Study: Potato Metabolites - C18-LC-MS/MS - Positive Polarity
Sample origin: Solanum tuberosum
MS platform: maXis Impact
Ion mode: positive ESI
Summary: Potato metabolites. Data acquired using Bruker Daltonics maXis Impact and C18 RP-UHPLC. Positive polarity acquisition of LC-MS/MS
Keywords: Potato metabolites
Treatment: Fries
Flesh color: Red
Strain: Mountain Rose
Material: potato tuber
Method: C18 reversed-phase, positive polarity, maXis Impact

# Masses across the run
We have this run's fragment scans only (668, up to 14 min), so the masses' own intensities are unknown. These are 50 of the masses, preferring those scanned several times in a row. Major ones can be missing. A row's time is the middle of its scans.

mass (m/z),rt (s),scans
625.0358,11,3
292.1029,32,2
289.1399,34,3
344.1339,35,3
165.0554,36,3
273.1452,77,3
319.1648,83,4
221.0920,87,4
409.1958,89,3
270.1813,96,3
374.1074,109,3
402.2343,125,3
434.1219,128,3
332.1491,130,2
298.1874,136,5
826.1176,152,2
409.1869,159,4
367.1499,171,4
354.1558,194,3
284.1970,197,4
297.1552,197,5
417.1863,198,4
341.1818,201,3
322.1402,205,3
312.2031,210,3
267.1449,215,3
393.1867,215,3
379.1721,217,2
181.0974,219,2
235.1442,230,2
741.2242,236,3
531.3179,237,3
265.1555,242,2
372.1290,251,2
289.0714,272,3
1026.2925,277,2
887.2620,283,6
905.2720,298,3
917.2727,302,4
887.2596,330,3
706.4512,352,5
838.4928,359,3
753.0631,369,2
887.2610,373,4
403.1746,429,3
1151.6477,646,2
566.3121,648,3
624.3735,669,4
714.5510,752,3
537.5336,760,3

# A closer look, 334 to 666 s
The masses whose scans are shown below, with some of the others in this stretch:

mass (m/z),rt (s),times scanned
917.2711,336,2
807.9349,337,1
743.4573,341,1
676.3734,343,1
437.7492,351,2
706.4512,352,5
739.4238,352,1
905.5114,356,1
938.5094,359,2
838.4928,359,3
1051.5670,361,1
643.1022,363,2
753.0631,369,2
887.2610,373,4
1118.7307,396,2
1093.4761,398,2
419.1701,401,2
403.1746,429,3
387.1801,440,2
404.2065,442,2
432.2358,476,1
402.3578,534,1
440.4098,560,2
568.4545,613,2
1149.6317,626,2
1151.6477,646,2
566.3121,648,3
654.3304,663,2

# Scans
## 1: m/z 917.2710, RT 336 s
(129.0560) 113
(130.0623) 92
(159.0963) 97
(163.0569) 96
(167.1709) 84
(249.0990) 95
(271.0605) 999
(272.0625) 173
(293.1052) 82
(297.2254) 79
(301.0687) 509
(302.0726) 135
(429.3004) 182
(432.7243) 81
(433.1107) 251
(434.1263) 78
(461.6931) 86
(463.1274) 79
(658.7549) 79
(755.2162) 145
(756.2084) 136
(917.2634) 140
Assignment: Ion formula C43H49O22+; adduct and structure open. (p = 0.98).
Peak formulas, by exact mass: 271.0605 C15H11O5+; 301.0687 C16H13O6+; 429.3004 C27H41O4+; 433.1107 C21H21O10+; 463.1274 C15H27O16+; 755.2162 C37H39O17+ loss of C6H10O5; 917.2634 C43H49O22+ precursor

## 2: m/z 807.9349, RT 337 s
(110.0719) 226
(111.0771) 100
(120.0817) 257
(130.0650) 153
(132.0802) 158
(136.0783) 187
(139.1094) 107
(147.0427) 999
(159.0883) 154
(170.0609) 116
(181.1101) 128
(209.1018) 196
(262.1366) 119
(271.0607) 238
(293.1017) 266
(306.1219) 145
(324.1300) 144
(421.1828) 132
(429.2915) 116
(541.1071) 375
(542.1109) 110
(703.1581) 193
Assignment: Fragments with one fitting formula: 132.0802 C9H10N+, 130.0650 C9H8N+, 120.0817 C8H10N+. Commonly read as 130.0650 (indole methylene), 120.0817 (phenylalanine immonium), though other structures fit.

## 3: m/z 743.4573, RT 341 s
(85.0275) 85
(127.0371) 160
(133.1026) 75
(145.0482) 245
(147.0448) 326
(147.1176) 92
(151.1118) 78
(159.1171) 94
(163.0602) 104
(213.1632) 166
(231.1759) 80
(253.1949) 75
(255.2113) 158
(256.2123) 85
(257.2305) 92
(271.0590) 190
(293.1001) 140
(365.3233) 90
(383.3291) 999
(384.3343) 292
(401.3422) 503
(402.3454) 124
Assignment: Ion formula C39H67O13+; adduct and structure open. (p = 0.99). Likely class: Steroids and steroid derivatives.
Peak formulas, by exact mass: 85.0275 C4H5O2+; 145.0482 C6H9O4+; 147.0448 C9H7O2+; 147.1176 C11H15+; 151.1118 C10H15O+; 159.1171 C12H15+; 163.0602 C6H11O5+; 213.1632 C16H21+; 231.1759 C16H23O+; 253.1949 C19H25+; 255.2113 C19H27+; 271.0590 C15H11O5+; 293.1001 C15H17O6+; 383.3291 C27H43O+; 401.3422 C27H45O2+

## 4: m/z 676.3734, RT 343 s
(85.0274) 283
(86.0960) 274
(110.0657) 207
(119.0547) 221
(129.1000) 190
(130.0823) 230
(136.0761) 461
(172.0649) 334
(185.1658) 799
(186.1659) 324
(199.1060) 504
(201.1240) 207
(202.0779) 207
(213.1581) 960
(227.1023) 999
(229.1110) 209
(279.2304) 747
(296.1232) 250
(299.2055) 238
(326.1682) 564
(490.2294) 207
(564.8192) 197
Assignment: Fragments with one fitting formula: 136.0761 C8H10NO+, 86.0960 C5H12N+. Commonly read as 136.0761 (tyrosine immonium), 86.0960 (leucine or isoleucine immonium), though other structures fit.

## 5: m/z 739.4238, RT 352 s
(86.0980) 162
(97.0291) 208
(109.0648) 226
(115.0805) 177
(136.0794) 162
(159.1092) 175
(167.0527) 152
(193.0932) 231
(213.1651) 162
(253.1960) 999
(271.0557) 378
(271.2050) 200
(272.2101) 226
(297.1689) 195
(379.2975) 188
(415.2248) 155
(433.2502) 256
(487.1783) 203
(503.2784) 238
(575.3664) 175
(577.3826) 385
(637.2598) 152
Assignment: Level 4: C42H52F2N8O2 | [M+H]+.
Peak formulas, by exact mass: 97.0291 C5H5O2+; 167.0527 C9H7F2N+•; 272.2101 C17H26N3+; 487.1783 C25H21F2N8O+

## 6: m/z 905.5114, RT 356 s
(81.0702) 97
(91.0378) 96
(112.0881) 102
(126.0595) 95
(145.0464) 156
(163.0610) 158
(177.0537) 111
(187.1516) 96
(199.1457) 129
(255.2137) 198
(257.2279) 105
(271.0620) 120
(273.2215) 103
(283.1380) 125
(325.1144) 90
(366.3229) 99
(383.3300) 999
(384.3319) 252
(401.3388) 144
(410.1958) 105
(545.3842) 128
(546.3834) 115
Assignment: Ion formula C45H77O18+; adduct and structure open. (p = 0.93).
Peak formulas, by exact mass: 81.0702 C6H9+; 91.0378 C3H7O3+; 163.0610 C6H11O5+; 177.0537 C10H9O3+; 257.2279 C19H29+; 271.0620 C15H11O5+; 273.2215 C19H29O+; 283.1380 C11H23O8+; 325.1144 C12H21O10+; 383.3300 C27H43O+; 401.3388 C27H45O2+; 410.1958 C21H30O8+•; 545.3842 C33H53O6+
Chance of each structure for C45H76O18 [M+H]+: CC(C)C(CCC(C)C1C(O)CC2C3CC=C4CC(OC5OC(COC6OC(CO)C(O)C(O)C6O)C(O)C(O)C5O)CCC4(C)C3CCC21C)OC1OC(CO)C(O)C(O)C1O 0.20; CC(CCC1OC2CC3C4CCC5CC(OC6OC(CO)C(O)C(O)C6OC6OC(CO)C(O)C(O)C6O)CCC5(C)C4CCC3(C)C2C1C)COC1C(CO)OC(O)C(O)C1O 0.09; none of these 0.71

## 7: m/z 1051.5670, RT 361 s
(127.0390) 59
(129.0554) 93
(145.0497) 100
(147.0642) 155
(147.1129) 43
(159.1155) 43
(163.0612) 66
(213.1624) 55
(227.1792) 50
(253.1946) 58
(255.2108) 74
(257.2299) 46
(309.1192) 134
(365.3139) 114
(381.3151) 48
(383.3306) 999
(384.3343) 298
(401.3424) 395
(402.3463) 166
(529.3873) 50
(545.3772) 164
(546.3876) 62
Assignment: Ion formula C51H87O22+; adduct and structure open. (p = 0.99). Likely class: Steroids and steroid derivatives.
Peak formulas, by exact mass: 127.0390 C6H7O3+; 129.0554 C6H9O3+; 145.0497 C6H9O4+; 147.0642 C6H11O4+; 159.1155 C12H15+; 163.0612 C6H11O5+; 213.1624 C16H21+; 227.1792 C17H23+; 253.1946 C19H25+; 255.2108 C19H27+; 309.1192 C12H21O9+; 381.3151 C27H41O+; 383.3306 C27H43O+; 401.3424 C27H45O2+

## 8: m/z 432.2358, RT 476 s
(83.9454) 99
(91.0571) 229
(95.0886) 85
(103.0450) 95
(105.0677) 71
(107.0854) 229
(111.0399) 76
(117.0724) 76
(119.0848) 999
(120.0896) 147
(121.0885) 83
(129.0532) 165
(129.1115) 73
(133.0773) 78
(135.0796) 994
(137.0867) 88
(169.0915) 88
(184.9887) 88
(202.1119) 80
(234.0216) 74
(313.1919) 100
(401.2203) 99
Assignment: Best ion formula, uncertain: C22H35NNaO6+. (p = 0.57).
Peak formulas, by exact mass: 107.0854 C8H11+; 119.0848 C9H11+; 129.0532 C4H10NaO3+; 135.0796 C9H11O+

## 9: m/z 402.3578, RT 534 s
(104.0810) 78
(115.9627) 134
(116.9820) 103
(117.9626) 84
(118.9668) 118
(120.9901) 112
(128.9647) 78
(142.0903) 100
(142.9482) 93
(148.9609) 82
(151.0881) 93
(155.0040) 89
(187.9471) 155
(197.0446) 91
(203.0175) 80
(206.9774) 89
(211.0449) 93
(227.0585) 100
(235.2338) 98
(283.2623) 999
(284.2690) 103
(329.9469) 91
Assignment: Best ion formula, uncertain: C23H48NO4+. (p = 0.69).
Peak formulas, by exact mass: 283.2623 C18H35O2+ loss of C5H13NO2

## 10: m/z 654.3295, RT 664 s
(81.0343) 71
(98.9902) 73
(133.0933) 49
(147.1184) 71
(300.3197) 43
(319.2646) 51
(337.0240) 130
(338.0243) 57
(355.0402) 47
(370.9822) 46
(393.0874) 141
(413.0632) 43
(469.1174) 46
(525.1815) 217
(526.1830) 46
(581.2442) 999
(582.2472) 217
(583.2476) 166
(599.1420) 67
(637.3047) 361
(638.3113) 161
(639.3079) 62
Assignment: Formula only (level 4): C35H40FN9O3, [M+H]+.
Peak formulas, by exact mass: 147.1184 C8H16FO+; 469.1174 C23H14FN8O3+ loss of C12H27N; 525.1815 C27H22FN8O3+ loss of C8H19N; 581.2442 C31H30FN8O3+ loss of C4H11N; 583.2476 C30H30FN9O3+•; 637.3047 C35H38FN8O3+ loss of NH3; 638.3113 C35H39FN8O3+•

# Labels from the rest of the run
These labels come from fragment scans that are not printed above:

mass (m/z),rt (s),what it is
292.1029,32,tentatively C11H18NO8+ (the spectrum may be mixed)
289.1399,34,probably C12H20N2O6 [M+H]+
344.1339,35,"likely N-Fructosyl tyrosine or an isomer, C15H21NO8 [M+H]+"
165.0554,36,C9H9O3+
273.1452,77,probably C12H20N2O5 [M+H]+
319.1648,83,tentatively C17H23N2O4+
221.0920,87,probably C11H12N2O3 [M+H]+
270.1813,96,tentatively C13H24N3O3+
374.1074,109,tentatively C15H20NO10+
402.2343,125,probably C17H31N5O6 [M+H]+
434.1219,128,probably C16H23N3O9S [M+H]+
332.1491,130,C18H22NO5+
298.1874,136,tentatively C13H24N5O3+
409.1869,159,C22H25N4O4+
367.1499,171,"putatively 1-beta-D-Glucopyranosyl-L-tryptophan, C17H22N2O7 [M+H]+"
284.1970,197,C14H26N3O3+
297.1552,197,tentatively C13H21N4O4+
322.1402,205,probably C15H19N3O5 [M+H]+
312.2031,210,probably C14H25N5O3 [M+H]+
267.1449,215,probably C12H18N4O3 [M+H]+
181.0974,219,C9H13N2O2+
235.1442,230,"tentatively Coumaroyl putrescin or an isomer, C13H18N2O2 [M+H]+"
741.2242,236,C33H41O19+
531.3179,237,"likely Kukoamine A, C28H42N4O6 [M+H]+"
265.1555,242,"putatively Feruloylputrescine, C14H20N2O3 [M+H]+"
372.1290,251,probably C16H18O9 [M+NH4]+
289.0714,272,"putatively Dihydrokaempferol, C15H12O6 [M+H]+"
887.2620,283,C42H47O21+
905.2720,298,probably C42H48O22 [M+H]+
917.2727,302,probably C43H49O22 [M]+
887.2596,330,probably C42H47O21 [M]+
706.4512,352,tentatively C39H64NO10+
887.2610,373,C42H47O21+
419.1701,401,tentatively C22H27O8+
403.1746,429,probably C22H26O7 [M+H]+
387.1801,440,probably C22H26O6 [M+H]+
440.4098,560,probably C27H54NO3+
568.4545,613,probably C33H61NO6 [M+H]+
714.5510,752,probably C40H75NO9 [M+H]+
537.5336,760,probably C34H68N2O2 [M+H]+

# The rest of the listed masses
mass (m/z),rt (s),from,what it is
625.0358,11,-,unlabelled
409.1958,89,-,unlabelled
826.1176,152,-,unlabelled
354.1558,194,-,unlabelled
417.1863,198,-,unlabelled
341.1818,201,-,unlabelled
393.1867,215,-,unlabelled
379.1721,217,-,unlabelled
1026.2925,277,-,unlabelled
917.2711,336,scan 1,C43H49O22+
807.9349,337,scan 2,unlabelled
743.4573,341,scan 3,C39H67O13+
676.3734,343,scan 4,unlabelled
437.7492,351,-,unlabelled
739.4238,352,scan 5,probably C42H52F2N8O2 [M+H]+
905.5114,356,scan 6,C45H77O18+
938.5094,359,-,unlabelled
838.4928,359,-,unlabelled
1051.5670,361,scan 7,C51H87O22+
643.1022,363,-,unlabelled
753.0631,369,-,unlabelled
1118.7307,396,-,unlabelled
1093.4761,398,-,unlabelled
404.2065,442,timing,probably [M+NH4]+ of the molecule that gives 387.1801 (C22H26O6)
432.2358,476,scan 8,tentatively C22H35NNaO6+
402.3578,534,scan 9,tentatively C23H48NO4+
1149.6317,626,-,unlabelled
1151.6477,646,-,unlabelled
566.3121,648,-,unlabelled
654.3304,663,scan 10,probably C35H40FN9O3 [M+H]+
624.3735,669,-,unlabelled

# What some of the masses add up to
- At 440 s, 2 masses probably come from one molecule, C22H26O6: 387.1801 [M+H]+ and 404.2065 [M+NH4]+.